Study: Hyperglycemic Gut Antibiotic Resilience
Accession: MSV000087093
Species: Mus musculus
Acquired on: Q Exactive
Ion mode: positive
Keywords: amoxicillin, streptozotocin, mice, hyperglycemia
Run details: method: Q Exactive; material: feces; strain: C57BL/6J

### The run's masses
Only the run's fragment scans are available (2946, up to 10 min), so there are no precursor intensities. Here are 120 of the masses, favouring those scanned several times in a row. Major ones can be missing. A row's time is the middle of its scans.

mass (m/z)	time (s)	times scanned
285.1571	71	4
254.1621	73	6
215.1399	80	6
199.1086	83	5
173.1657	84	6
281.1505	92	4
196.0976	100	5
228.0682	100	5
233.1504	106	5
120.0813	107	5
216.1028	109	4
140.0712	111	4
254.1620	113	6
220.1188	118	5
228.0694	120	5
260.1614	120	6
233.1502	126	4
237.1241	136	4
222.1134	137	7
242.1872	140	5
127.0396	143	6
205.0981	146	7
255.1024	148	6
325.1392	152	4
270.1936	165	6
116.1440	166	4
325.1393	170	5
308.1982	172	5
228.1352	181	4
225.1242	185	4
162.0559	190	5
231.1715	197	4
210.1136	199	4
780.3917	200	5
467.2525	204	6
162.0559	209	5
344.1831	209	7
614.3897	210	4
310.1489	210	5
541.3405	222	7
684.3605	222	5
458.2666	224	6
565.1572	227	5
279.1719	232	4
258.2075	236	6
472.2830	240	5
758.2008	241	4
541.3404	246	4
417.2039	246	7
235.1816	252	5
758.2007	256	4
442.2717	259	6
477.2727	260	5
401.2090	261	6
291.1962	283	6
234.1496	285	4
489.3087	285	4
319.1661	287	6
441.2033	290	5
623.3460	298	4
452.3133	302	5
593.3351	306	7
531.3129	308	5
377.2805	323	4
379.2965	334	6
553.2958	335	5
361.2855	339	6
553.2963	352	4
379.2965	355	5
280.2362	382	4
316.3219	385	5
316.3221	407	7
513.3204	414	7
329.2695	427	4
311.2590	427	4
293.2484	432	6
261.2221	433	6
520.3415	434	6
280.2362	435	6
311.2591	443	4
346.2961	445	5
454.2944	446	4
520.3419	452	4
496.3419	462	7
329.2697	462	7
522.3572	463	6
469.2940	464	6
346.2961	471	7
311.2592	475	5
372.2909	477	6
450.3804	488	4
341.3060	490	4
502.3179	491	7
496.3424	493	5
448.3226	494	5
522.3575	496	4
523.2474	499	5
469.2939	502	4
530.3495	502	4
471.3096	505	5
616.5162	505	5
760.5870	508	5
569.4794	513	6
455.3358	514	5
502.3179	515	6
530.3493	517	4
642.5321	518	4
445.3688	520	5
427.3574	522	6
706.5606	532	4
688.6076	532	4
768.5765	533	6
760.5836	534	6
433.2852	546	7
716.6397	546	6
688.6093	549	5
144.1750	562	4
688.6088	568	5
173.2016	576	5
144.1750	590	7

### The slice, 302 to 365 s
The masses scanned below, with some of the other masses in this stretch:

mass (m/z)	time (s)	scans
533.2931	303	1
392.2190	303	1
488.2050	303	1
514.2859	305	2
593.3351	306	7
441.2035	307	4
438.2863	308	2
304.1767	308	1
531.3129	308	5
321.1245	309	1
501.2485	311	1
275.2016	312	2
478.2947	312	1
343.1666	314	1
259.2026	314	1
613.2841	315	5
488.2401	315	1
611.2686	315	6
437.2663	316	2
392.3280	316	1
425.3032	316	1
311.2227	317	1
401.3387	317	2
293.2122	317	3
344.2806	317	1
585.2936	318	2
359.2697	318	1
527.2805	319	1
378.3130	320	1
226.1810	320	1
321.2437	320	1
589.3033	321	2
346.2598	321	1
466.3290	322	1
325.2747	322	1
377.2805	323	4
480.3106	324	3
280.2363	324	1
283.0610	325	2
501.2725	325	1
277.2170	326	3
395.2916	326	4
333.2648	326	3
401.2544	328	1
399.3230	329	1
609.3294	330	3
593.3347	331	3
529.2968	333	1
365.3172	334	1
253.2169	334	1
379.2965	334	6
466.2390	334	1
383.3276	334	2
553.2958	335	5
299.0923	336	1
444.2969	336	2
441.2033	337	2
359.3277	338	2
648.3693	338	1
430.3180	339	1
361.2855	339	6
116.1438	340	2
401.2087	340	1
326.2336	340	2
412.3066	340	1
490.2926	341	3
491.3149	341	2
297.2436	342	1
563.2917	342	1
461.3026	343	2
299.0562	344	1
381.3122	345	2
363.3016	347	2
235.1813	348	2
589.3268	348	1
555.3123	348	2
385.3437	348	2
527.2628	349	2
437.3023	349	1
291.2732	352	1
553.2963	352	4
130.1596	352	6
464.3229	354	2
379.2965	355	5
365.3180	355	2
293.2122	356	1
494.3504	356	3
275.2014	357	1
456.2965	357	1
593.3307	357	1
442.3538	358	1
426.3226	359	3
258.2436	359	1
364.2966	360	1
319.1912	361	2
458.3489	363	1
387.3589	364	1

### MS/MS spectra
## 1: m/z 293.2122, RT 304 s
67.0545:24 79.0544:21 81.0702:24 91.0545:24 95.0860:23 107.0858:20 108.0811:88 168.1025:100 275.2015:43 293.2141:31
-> Ion formula C18H29O3+; adduct and structure open. (p = 0.97).
Peak assignments:
- 67.0545 = C5H7+
- 79.0544 = C6H7+
- 81.0702 = C6H9+
- 91.0545 = C7H7+
- 95.0860 = C7H11+
- 107.0858 = C8H11+
- 275.2015 = C18H27O2+ (H2O lost)
- 293.2141 = precursor

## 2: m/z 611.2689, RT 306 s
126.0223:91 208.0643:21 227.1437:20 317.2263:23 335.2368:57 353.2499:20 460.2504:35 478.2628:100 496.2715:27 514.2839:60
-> Ion C26H47N2O10S2+, likely [M+NH4]+ of C26H43NO10S2; structure open. (p = 0.84).
Peak assignments:
- 126.0223 = C2H8NO3S+
- 208.0643 = C7H14NO4S+
- 227.1437 = C16H19O+
- 353.2499 = C24H33O2+
- 460.2504 = C23H40O7S+•
- 514.2839 = C26H44NO7S+ (H3NO3S lost)
Chance of each structure for C26H43NO10S2 [M+NH4]+:
- 0.06 CC(CCC(=O)NCCS(=O)(=O)O)C1CCC2C3C(=O)CC4CC(OS(=O)(=O)O)CCC4(C)C3CC(O)C12C (in silico)
- 0.04 CC(CCC(=O)NCCS(=O)(=O)O)C1CCC2C3C(OS(=O)(=O)O)CC4CC(=O)CCC4(C)C3CC(O)C12C (in silico)
- 0.90 none of these

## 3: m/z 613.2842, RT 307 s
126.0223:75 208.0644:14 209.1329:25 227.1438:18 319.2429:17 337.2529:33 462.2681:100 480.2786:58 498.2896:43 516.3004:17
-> Ion formula C26H49N2O10S2+; adduct and structure open. (p = 0.97). Class: Steroids and steroid derivatives.
Peak assignments:
- 126.0223 = C2H8NO3S+
- 208.0644 = C7H14NO4S+
- 227.1438 = C16H19O+
- 516.3004 = C26H46NO7S+ (H3NO3S lost)

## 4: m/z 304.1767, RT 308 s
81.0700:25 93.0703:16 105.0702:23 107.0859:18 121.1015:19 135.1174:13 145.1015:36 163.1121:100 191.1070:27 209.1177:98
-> Ion C14H26NO6+, likely [M+NH4]+ of C14H22O6; structure open. (p = 0.99).
Peak assignments:
- 81.0700 = C6H9+
- 93.0703 = C7H9+
- 105.0702 = C8H9+
- 107.0859 = C8H11+
- 121.1015 = C9H13+
- 135.1174 = C10H15+
- 145.1015 = C11H13+
- 163.1121 = C11H15O+
- 191.1070 = C12H15O2+
- 209.1177 = C12H17O3+

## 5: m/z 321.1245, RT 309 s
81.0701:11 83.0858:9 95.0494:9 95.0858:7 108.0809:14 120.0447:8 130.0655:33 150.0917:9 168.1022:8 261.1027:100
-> Best ion formula, uncertain: C19H17N2O3+. (p = 0.53).
Peak assignments:
- 81.0701 = C6H9+
- 95.0494 = C6H7O+
- 95.0858 = C7H11+
- 108.0809 = C7H10N+
- 120.0447 = C7H6NO+
- 130.0655 = C9H8N+
- 150.0917 = C9H12NO+
- 261.1027 = C17H13N2O+ (C2H4O2 lost)

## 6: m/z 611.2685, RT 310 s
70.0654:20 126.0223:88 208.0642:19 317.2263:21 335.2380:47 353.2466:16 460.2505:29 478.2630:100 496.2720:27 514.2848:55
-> Ion C26H47N2O10S2+, likely [M+NH4]+ of C26H43NO10S2; structure open. (p = 0.84).
Peak assignments:
- 70.0654 = C4H8N+
- 126.0223 = C2H8NO3S+
- 208.0642 = C7H14NO4S+
- 353.2466 = C16H37N2O4S+
- 460.2505 = C23H40O7S+•
- 514.2848 = C26H44NO7S+ (H3NO3S lost)
Chance of each structure for C26H43NO10S2 [M+NH4]+:
- 0.06 CC(CCC(=O)NCCS(=O)(=O)O)C1CCC2C3C(=O)CC4CC(OS(=O)(=O)O)CCC4(C)C3CC(O)C12C (in silico)
- 0.04 CC(CCC(=O)NCCS(=O)(=O)O)C1CCC2C3C(OS(=O)(=O)O)CC4CC(=O)CCC4(C)C3CC(O)C12C (in silico)
- 0.90 none of these

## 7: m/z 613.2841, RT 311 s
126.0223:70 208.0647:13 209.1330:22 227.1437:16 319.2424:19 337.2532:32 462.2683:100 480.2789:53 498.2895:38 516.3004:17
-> Ion formula C26H49N2O10S2+; adduct and structure open. (p = 0.97). Class: Steroids and steroid derivatives.
Peak assignments:
- 126.0223 = C2H8NO3S+
- 208.0647 = C7H14NO4S+
- 227.1437 = C16H19O+
- 516.3004 = C26H46NO7S+ (H3NO3S lost)

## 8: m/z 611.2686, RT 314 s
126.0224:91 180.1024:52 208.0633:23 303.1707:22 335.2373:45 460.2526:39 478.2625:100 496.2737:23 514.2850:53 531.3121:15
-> Ion C26H47N2O10S2+, likely [M+NH4]+ of C26H43NO10S2; structure open. (p = 0.83).
Peak assignments:
- 126.0224 = C2H8NO3S+
- 180.1024 = C10H14NO2+
- 208.0633 = C13H8N2O+•
- 303.1707 = C17H23N2O3+
- 514.2850 = C26H44NO7S+ (H3NO3S lost)
- 531.3121 = C26H47N2O7S+ (SO3 lost)
Chance of each structure for C26H43NO10S2 [M+NH4]+:
- 0.06 CC(CCC(=O)NCCS(=O)(=O)O)C1CCC2C3C(=O)CC4CC(OS(=O)(=O)O)CCC4(C)C3CC(O)C12C (in silico)
- 0.04 CC(CCC(=O)NCCS(=O)(=O)O)C1CCC2C3C(OS(=O)(=O)O)CC4CC(=O)CCC4(C)C3CC(O)C12C (in silico)
- 0.90 none of these

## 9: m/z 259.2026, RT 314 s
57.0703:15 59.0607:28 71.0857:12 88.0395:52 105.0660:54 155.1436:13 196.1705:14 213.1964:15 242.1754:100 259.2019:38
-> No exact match. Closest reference: Asn-C10:0, CCCCCCCCCC(=O)NC(CC(N)=O)C(=O)O ([M+H]+ 287.1965), shifted by -27.9949 (-CO). Formula C13H26N2O3, [M+H]+. The scaffold is a hypothesis.
Peak assignments:
- 57.0703 = C4H9+
- 59.0607 = C2H7N2+
- 71.0857 = C5H11+
- 88.0395 = C3H6NO2+
- 105.0660 = C3H9N2O2+
- 155.1436 = C10H19O+
- 242.1754 = C13H24NO3+ (NH3 lost)
- 259.2019 = precursor

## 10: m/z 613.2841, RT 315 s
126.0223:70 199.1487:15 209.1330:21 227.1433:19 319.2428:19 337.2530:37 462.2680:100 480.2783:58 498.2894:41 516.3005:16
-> Ion formula C26H49N2O10S2+; adduct and structure open. (p = 0.97). Class: Steroids and steroid derivatives.
Peak assignments:
- 126.0223 = C2H8NO3S+
- 199.1487 = C15H19+
- 227.1433 = C16H19O+
- 516.3005 = C26H46NO7S+ (H3NO3S lost)

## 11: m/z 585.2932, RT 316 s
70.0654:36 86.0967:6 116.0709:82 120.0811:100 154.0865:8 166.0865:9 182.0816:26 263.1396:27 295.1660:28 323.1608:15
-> Ion C30H41N4O8+, likely [M+H]+ of C30H40N4O8; structure open. (p = 0.89). Class: Carboxylic acids and derivatives.
Peak assignments:
- 70.0654 = C4H8N+
- 86.0967 = C5H12N+
- 116.0709 = C5H10NO2+
- 120.0811 = C8H10N+
- 154.0865 = C8H12NO2+
- 166.0865 = C9H12NO2+
- 182.0816 = C9H12NO3+
- 263.1396 = C14H19N2O3+
- 295.1660 = C15H23N2O4+
- 323.1608 = C16H23N2O5+

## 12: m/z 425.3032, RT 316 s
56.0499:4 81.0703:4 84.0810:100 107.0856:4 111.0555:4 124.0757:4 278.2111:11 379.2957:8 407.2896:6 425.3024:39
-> Best formula C23H40N2O5 as [M+H]+; not identified further.
Peak assignments:
- 81.0703 = C6H9+
- 84.0810 = C5H10N+
- 278.2111 = C17H28NO2+
- 379.2957 = C22H39N2O3+ (CH2O2 lost)
- 425.3024 = precursor

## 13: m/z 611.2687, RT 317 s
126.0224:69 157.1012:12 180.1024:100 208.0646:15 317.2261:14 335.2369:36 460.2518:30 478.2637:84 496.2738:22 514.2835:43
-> Ion C26H47N2O10S2+, likely [M+NH4]+ of C26H43NO10S2; structure open. (p = 0.83).
Peak assignments:
- 126.0224 = C2H8NO3S+
- 157.1012 = C12H13+
- 180.1024 = C10H14NO2+
- 208.0646 = C7H14NO4S+
- 460.2518 = C23H40O7S+•
- 514.2835 = C26H44NO7S+ (H3NO3S lost)
Chance of each structure for C26H43NO10S2 [M+NH4]+:
- 0.06 CC(CCC(=O)NCCS(=O)(=O)O)C1CCC2C3C(=O)CC4CC(OS(=O)(=O)O)CCC4(C)C3CC(O)C12C (in silico)
- 0.04 CC(CCC(=O)NCCS(=O)(=O)O)C1CCC2C3C(OS(=O)(=O)O)CC4CC(=O)CCC4(C)C3CC(O)C12C (in silico)
- 0.90 none of these

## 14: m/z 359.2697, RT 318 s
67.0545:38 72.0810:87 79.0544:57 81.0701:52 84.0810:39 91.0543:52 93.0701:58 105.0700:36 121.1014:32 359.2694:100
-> Best ion formula, uncertain: C22H35N2O2+. This ion alone may not settle the call. (p = 0.53).
Peak assignments:
- 67.0545 = C5H7+
- 72.0810 = C4H10N+
- 79.0544 = C6H7+
- 81.0701 = C6H9+
- 84.0810 = C5H10N+
- 91.0543 = C7H7+
- 93.0701 = C7H9+
- 105.0700 = C8H9+
- 121.1014 = C9H13+
- 359.2694 = precursor

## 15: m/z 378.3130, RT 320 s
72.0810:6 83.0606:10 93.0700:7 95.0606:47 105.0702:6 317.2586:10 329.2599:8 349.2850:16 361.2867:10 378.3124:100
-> Ion formula C22H40N3O2+; adduct and structure open. (p = 0.98).
Peak assignments:
- 72.0810 = C4H10N+
- 83.0606 = C4H7N2+
- 93.0700 = C7H9+
- 95.0606 = C5H7N2+
- 105.0702 = C8H9+
- 317.2586 = C20H33N2O+ (C2H7NO lost)
- 329.2599 = C21H33N2O+
- 349.2850 = C21H37N2O2+ (CH3N lost)
- 361.2867 = C22H37N2O2+ (NH3 lost)
- 378.3124 = precursor

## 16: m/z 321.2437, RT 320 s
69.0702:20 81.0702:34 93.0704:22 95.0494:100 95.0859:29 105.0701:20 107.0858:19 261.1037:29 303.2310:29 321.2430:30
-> Ion formula C20H33O3+; adduct and structure open. (p = 1.00).
Peak assignments:
- 69.0702 = C5H9+
- 81.0702 = C6H9+
- 93.0704 = C7H9+
- 95.0494 = C6H7O+
- 95.0859 = C7H11+
- 105.0701 = C8H9+
- 107.0858 = C8H11+
- 321.2430 = precursor

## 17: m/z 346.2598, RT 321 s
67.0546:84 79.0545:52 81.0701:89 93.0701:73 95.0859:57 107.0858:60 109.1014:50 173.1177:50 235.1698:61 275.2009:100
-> Ion C18H36NO5+, likely [M+NH4]+ of C18H32O5; structure open. (p = 0.95). Class: Fatty Acyls.
Peak assignments:
- 67.0546 = C5H7+
- 79.0545 = C6H7+
- 81.0701 = C6H9+
- 93.0701 = C7H9+
- 95.0859 = C7H11+
- 107.0858 = C8H11+
- 109.1014 = C8H13+
- 173.1177 = C9H17O3+
- 235.1698 = C15H23O2+
- 275.2009 = C18H27O2+

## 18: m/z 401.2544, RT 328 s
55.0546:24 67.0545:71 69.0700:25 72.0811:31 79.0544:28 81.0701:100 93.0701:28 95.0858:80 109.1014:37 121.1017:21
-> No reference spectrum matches. Formula: undetermined. Small ions: 121.1017 C9H13+, 109.1014 C8H13+, 95.0858 C7H11+, 93.0701 C7H9+, 81.0701 C6H9+, 79.0544 C6H7+, 72.0811 C4H10N+, 69.0700 C5H9+, 67.0545 C5H7+, 55.0546 C4H7+.

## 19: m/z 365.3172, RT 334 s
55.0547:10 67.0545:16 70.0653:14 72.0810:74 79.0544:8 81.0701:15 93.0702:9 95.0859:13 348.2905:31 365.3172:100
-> Ion formula C22H41N2O2+; adduct and structure open. (p = 0.99).
Peak assignments:
- 55.0547 = C4H7+
- 67.0545 = C5H7+
- 70.0653 = C4H8N+
- 72.0810 = C4H10N+
- 79.0544 = C6H7+
- 81.0701 = C6H9+
- 93.0702 = C7H9+
- 95.0859 = C7H11+
- 348.2905 = C22H38NO2+ (NH3 lost)
- 365.3172 = precursor

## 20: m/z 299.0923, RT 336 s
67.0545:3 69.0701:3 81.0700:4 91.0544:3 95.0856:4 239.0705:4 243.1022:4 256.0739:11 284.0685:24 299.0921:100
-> Ion formula C17H15O5+; adduct and structure open. (p = 1.00).
Peak assignments:
- 67.0545 = C5H7+
- 69.0701 = C5H9+
- 81.0700 = C6H9+
- 91.0544 = C7H7+
- 239.0705 = C15H11O3+ (C2H4O2 lost)
- 243.1022 = C15H15O3+ (C2O2 lost)
- 256.0739 = C15H12O4+•
- 284.0685 = C16H12O5+•
- 299.0921 = precursor

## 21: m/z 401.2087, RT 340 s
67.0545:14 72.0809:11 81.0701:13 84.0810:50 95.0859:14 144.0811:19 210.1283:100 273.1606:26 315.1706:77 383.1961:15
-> Best ion formula, uncertain: C22H29N2O5+. (p = 0.80).
Peak assignments:
- 67.0545 = C5H7+
- 72.0809 = C4H10N+
- 81.0701 = C6H9+
- 84.0810 = C5H10N+
- 95.0859 = C7H11+
- 144.0811 = C10H10N+
- 210.1283 = C15H16N+
- 273.1606 = C16H21N2O2+
- 315.1706 = C18H23N2O3+ (C4H6O2 lost)
- 383.1961 = C22H27N2O4+ (H2O lost)

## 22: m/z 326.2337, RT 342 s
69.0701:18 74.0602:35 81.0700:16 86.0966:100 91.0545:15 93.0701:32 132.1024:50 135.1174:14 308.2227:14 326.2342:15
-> Ion formula C18H32NO4+; adduct and structure open. (p = 1.00). Class: Carboxylic acids and derivatives.
Peak assignments:
- 69.0701 = C5H9+
- 74.0602 = C3H8NO+
- 81.0700 = C6H9+
- 86.0966 = C5H12N+
- 91.0545 = C7H7+
- 93.0701 = C7H9+
- 132.1024 = C6H14NO2+
- 135.1174 = C10H15+
- 308.2227 = C18H30NO3+ (H2O lost)
- 326.2342 = precursor
Chance of each structure for C18H31NO4 [M+H]+:
- 0.21 N-<9,10-dihydrojasmonoyl>-(S)-isoleucine, CCCCCC1C(=O)CCC1CC(=O)NC(C(=O)O)C(C)CC
- 0.79 none of these

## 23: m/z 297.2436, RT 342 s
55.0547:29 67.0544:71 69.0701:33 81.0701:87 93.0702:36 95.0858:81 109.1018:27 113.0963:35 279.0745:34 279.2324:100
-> Precursor ion composition C18H33O3+; no structure assigned.
Peak assignments:
- 55.0547 = C4H7+
- 67.0544 = C5H7+
- 69.0701 = C5H9+
- 81.0701 = C6H9+
- 93.0702 = C7H9+
- 95.0858 = C7H11+
- 109.1018 = C8H13+
- 113.0963 = C7H13O+
- 279.2324 = C18H31O2+ (H2O lost)

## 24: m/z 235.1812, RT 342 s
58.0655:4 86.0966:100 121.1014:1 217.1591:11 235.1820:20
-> Ion C14H23N2O+, likely [M+H]+ of C14H22N2O; structure open. (p = 0.99).
Peak assignments:
- 86.0966 = C5H12N+
- 235.1820 = precursor

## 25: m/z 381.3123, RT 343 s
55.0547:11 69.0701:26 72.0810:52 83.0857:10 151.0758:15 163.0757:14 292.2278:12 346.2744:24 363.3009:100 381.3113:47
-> Best ion formula, uncertain: C22H41N2O3+. (p = 0.56).
Peak assignments:
- 55.0547 = C4H7+
- 69.0701 = C5H9+
- 72.0810 = C4H10N+
- 83.0857 = C6H11+
- 151.0758 = C9H11O2+
- 163.0757 = C10H11O2+
- 292.2278 = C18H30NO2+ (C4H11NO lost)
- 346.2744 = C22H36NO2+ (H2O + NH3 lost)
- 363.3009 = C22H39N2O2+ (H2O lost)
- 381.3113 = precursor

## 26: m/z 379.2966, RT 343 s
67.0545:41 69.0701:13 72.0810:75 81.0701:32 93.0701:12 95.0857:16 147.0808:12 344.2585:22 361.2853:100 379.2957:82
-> Ion C22H39N2O3+, likely [M+H]+ of C22H38N2O3; structure open. (p = 0.73).
Peak assignments:
- 67.0545 = C5H7+
- 69.0701 = C5H9+
- 72.0810 = C4H10N+
- 81.0701 = C6H9+
- 93.0701 = C7H9+
- 95.0857 = C7H11+
- 147.0808 = C10H11O+
- 344.2585 = C22H34NO2+ (H2O + NH3 lost)
- 361.2853 = C22H37N2O2+ (H2O lost)
- 379.2957 = precursor

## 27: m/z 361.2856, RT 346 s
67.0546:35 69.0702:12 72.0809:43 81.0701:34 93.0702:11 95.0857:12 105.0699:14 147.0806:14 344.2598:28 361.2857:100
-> Best ion formula, uncertain: C22H37N2O2+. (p = 0.52).
Peak assignments:
- 67.0546 = C5H7+
- 69.0702 = C5H9+
- 72.0809 = C4H10N+
- 81.0701 = C6H9+
- 93.0702 = C7H9+
- 95.0857 = C7H11+
- 105.0699 = C8H9+
- 147.0806 = C10H11O+
- 344.2598 = C22H34NO2+ (NH3 lost)
- 361.2857 = precursor

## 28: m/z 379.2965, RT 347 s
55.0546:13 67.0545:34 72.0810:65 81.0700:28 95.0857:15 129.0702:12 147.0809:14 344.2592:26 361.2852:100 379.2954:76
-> Ion C22H39N2O3+, likely [M+H]+ of C22H38N2O3; structure open. (p = 0.73).
Peak assignments:
- 55.0546 = C4H7+
- 67.0545 = C5H7+
- 72.0810 = C4H10N+
- 81.0700 = C6H9+
- 95.0857 = C7H11+
- 129.0702 = C10H9+
- 147.0809 = C10H11O+
- 344.2592 = C22H34NO2+ (H2O + NH3 lost)
- 361.2852 = C22H37N2O2+ (H2O lost)
- 379.2954 = precursor

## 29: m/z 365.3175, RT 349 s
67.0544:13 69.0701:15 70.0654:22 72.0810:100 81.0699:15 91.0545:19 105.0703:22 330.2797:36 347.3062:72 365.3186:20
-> Ion formula C22H41N2O2+; adduct and structure open. (p = 1.00).
Peak assignments:
- 67.0544 = C5H7+
- 69.0701 = C5H9+
- 70.0654 = C4H8N+
- 72.0810 = C4H10N+
- 81.0699 = C6H9+
- 91.0545 = C7H7+
- 105.0703 = C8H9+
- 330.2797 = C22H36NO+ (H2O + NH3 lost)
- 347.3062 = C22H39N2O+ (H2O lost)
- 365.3186 = precursor

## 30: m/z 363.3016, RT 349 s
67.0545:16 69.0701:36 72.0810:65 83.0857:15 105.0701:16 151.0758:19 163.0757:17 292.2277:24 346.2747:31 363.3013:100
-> Best ion formula, uncertain: C22H39N2O2+. (p = 0.74).
Peak assignments:
- 67.0545 = C5H7+
- 69.0701 = C5H9+
- 72.0810 = C4H10N+
- 83.0857 = C6H11+
- 105.0701 = C8H9+
- 151.0758 = C9H11O2+
- 163.0757 = C10H11O2+
- 292.2277 = C18H30NO2+ (C4H9N lost)
- 346.2747 = C22H36NO2+ (NH3 lost)
- 363.3013 = precursor

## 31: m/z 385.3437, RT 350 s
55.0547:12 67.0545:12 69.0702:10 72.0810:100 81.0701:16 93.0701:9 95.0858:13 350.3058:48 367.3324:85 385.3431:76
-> Ion C22H45N2O3+, likely [M+H]+ of C22H44N2O3; structure open. (p = 0.99). Class: Fatty Acyls.
Peak assignments:
- 55.0547 = C4H7+
- 67.0545 = C5H7+
- 69.0702 = C5H9+
- 72.0810 = C4H10N+
- 81.0701 = C6H9+
- 93.0701 = C7H9+
- 95.0858 = C7H11+
- 350.3058 = C22H40NO2+ (H2O + NH3 lost)
- 367.3324 = C22H43N2O2+ (H2O lost)
- 385.3431 = precursor

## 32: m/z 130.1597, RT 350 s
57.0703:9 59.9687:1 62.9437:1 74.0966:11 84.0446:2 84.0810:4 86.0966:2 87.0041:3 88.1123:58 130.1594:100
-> Ion formula C8H20N+; adduct and structure open. (p = 1.00). Class: Organonitrogen compounds.
Peak assignments:
- 57.0703 = C4H9+ (C4H11N lost)
- 74.0966 = C4H12N+ (C4H8 lost)
- 88.1123 = C5H14N+ (C3H6 lost)
- 130.1594 = precursor

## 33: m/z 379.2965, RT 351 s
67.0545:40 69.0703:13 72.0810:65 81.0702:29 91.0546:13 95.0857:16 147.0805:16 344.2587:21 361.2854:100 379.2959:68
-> Ion C22H39N2O3+, likely [M+H]+ of C22H38N2O3; structure open. (p = 0.73).
Peak assignments:
- 67.0545 = C5H7+
- 69.0703 = C5H9+
- 72.0810 = C4H10N+
- 81.0702 = C6H9+
- 91.0546 = C7H7+
- 95.0857 = C7H11+
- 147.0805 = C10H11O+
- 344.2587 = C22H34NO2+ (H2O + NH3 lost)
- 361.2854 = C22H37N2O2+ (H2O lost)
- 379.2959 = precursor

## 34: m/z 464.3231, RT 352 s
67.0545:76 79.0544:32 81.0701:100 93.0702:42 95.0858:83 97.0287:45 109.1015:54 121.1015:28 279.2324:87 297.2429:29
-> Ion C23H46NO8+, likely [M+NH4]+ of C23H42O8; structure open. (p = 0.92).
Peak assignments:
- 67.0545 = C5H7+
- 79.0544 = C6H7+
- 81.0701 = C6H9+
- 93.0702 = C7H9+
- 95.0858 = C7H11+
- 97.0287 = C5H5O2+
- 109.1015 = C8H13+
- 121.1015 = C9H13+
- 297.2429 = C18H33O3+

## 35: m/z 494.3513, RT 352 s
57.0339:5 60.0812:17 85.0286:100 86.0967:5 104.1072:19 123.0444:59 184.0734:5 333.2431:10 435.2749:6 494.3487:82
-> [M+H]+ of CAR 21:4;O2, C28H47NO6 (rule-based lipid annotation). Only the carbons, unsaturation and extra oxygens of the chain are known.
Peak assignments:
- 57.0339 = C3H5O+
- 60.0812 = C3H10N+
- 85.0286 = C4H5O2+
- 86.0967 = C5H12N+
- 104.1072 = C5H14NO+
- 123.0444 = C7H7O2+
- 333.2431 = C21H33O3+
- 435.2749 = C25H39O6+ (C3H9N lost)
- 494.3487 = precursor

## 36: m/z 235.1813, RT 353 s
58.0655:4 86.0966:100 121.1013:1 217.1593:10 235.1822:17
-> Ion C14H23N2O+, likely [M+H]+ of C14H22N2O; structure open. (p = 0.99).
Peak assignments:
- 86.0966 = C5H12N+
- 235.1822 = precursor

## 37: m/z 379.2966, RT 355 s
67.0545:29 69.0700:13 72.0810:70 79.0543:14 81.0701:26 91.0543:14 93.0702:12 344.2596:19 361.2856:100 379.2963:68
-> Ion C22H39N2O3+, likely [M+H]+ of C22H38N2O3; structure open. (p = 0.73).
Peak assignments:
- 67.0545 = C5H7+
- 69.0700 = C5H9+
- 72.0810 = C4H10N+
- 79.0543 = C6H7+
- 81.0701 = C6H9+
- 91.0543 = C7H7+
- 93.0702 = C7H9+
- 344.2596 = C22H34NO2+ (H2O + NH3 lost)
- 361.2856 = C22H37N2O2+ (H2O lost)
- 379.2963 = precursor

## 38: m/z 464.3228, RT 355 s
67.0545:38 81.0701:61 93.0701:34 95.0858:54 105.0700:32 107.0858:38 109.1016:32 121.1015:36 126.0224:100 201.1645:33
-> Ion C23H46NO8+, likely [M+NH4]+ of C23H42O8; structure open. (p = 0.88).
Peak assignments:
- 67.0545 = C5H7+
- 81.0701 = C6H9+
- 93.0701 = C7H9+
- 95.0858 = C7H11+
- 105.0700 = C8H9+
- 107.0858 = C8H11+
- 109.1016 = C8H13+
- 121.1015 = C9H13+
- 201.1645 = C15H21+

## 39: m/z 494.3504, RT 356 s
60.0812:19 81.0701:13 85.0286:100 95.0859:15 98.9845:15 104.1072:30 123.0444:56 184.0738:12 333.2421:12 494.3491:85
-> Fragments are those of a acylcarnitine. Mass fits CAR 21:4;O2, C28H47NO6, as [M+H]+.
Peak assignments:
- 60.0812 = C3H10N+
- 81.0701 = C6H9+
- 85.0286 = C4H5O2+
- 95.0859 = C7H11+
- 104.1072 = C5H14NO+
- 123.0444 = C7H7O2+
- 333.2421 = C21H33O3+
- 494.3491 = precursor

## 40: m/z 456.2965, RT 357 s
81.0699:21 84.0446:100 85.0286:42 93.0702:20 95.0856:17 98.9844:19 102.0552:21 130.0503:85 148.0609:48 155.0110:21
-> Ion C24H42NO7+, likely [M+H]+ of C24H41NO7; structure open. (p = 0.76).
Peak assignments:
- 81.0699 = C6H9+
- 84.0446 = C4H6NO+
- 85.0286 = C4H5O2+
- 93.0702 = C7H9+
- 95.0856 = C7H11+
- 102.0552 = C4H8NO2+
- 130.0503 = C5H8NO3+
- 148.0609 = C5H10NO4+
Chance of each structure for C24H41NO7 [M+H]+:
- 0.06 COC(=O)CCCCCCCC=CCCCCCCCC(=O)NC(CCC(=O)O)C(=O)O (in silico)
- 0.94 none of these

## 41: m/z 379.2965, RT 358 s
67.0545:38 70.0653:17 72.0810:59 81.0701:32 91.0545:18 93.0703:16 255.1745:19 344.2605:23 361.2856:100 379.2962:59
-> Ion C22H39N2O3+, likely [M+H]+ of C22H38N2O3; structure open. (p = 0.72).
Peak assignments:
- 67.0545 = C5H7+
- 70.0653 = C4H8N+
- 72.0810 = C4H10N+
- 81.0701 = C6H9+
- 91.0545 = C7H7+
- 93.0703 = C7H9+
- 344.2605 = C22H34NO2+ (H2O + NH3 lost)
- 361.2856 = C22H37N2O2+ (H2O lost)
- 379.2962 = precursor

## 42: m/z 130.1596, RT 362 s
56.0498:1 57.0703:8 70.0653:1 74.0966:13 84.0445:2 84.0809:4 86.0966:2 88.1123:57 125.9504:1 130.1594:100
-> Ion formula C8H20N+; adduct and structure open. (p = 1.00). Class: Organonitrogen compounds.
Peak assignments:
- 57.0703 = C4H9+ (C4H11N lost)
- 74.0966 = C4H12N+ (C4H8 lost)
- 88.1123 = C5H14N+ (C3H6 lost)
- 130.1594 = precursor

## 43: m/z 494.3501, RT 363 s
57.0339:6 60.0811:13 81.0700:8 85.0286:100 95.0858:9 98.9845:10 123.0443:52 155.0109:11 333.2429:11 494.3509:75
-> [M+H]+ of CAR 21:4;O2, C28H47NO6 (rule-based lipid annotation).
Peak assignments:
- 57.0339 = C3H5O+
- 60.0811 = C3H10N+
- 81.0700 = C6H9+
- 85.0286 = C4H5O2+
- 95.0858 = C7H11+
- 123.0443 = C7H7O2+
- 333.2429 = C21H33O3+
- 494.3509 = precursor

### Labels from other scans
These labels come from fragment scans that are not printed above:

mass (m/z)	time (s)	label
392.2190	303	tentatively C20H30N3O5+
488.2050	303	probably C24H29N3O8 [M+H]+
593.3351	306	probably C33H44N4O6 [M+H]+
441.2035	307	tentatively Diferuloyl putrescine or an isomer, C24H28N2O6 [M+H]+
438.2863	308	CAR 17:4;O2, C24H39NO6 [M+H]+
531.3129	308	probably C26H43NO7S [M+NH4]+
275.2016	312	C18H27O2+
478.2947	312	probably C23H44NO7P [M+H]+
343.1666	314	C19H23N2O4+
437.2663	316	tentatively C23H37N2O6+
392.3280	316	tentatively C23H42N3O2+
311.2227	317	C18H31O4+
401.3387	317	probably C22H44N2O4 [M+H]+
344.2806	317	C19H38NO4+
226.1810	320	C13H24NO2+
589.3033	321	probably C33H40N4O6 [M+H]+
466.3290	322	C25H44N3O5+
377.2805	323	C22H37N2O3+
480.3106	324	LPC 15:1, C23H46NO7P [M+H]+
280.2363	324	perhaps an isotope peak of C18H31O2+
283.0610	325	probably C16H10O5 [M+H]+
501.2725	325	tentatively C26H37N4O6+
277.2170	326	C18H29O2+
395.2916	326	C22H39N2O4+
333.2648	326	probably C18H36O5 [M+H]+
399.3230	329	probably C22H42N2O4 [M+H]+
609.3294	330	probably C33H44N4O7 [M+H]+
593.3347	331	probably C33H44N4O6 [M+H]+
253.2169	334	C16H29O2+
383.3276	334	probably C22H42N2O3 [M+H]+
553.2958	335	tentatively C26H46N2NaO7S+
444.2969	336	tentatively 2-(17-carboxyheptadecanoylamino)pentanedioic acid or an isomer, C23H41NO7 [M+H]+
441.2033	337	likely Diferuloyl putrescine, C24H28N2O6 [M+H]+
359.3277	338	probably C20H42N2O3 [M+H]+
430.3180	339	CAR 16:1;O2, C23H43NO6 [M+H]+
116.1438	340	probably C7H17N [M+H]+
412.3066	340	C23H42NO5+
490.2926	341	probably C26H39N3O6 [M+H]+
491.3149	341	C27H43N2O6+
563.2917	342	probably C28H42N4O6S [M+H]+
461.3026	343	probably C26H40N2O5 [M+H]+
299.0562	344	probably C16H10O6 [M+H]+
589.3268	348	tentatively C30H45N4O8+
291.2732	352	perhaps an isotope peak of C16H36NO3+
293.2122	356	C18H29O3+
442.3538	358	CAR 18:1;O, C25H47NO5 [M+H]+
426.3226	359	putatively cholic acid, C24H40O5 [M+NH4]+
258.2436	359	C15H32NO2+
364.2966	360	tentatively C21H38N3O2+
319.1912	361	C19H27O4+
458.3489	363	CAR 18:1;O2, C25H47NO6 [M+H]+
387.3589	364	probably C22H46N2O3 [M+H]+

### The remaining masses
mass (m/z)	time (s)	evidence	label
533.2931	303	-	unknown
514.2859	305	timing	probably [M+H]+ of the molecule that gives 531.3129 (C26H43NO7S)
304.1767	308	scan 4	probably C14H22O6 [M+NH4]+
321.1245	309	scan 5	tentatively C19H17N2O3+
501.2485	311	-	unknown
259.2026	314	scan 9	probably C13H26N2O3 [M+H]+
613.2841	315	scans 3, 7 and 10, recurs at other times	C26H49N2O10S2+ (perhaps background, or a peak's tail)
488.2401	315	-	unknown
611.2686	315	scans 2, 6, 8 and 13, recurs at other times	probably C26H43NO10S2 [M+NH4]+ (perhaps background, or a peak's tail)
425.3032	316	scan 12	probably C23H40N2O5 [M+H]+
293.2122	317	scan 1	C18H29O3+
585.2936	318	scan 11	probably C30H40N4O8 [M+H]+
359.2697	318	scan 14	tentatively C22H35N2O2+
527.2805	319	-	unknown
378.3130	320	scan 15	C22H40N3O2+
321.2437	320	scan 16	C20H33O3+
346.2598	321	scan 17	probably C18H32O5 [M+NH4]+
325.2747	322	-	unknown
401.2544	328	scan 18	unknown
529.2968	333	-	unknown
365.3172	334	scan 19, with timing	probably [M+H-H2O]+ of the molecule that gives 383.3276 (C22H42N2O3)
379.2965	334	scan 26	probably C22H38N2O3 [M+H]+
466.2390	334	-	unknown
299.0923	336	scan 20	C17H15O5+
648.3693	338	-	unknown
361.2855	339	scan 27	tentatively C22H37N2O2+
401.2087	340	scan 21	tentatively C22H29N2O5+
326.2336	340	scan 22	C18H32NO4+
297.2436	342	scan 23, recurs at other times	C18H33O3+ (perhaps background, or a peak's tail)
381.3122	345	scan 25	tentatively C22H41N2O3+
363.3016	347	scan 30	tentatively C22H39N2O2+
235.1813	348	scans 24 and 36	probably C14H22N2O [M+H]+
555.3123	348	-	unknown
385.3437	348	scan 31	probably C22H44N2O3 [M+H]+
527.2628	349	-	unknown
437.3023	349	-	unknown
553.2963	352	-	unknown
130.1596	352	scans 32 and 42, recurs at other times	C8H20N+ (perhaps background, or a peak's tail)
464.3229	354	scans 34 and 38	probably C23H42O8 [M+NH4]+
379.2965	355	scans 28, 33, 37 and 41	probably C22H38N2O3 [M+H]+
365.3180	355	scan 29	C22H41N2O2+
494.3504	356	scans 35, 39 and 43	CAR 21:4;O2, C28H47NO6 [M+H]+
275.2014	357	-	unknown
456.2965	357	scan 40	probably C24H41NO7 [M+H]+
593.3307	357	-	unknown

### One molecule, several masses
- At 308 s, 2 masses probably come from one molecule, C26H43NO7S: 531.3129 [M+NH4]+ and 514.2859 [M+H]+.
- At 334 s, 2 masses probably come from one molecule, C22H42N2O3: 383.3276 [M+H]+ and 365.3172 [M+H-H2O]+.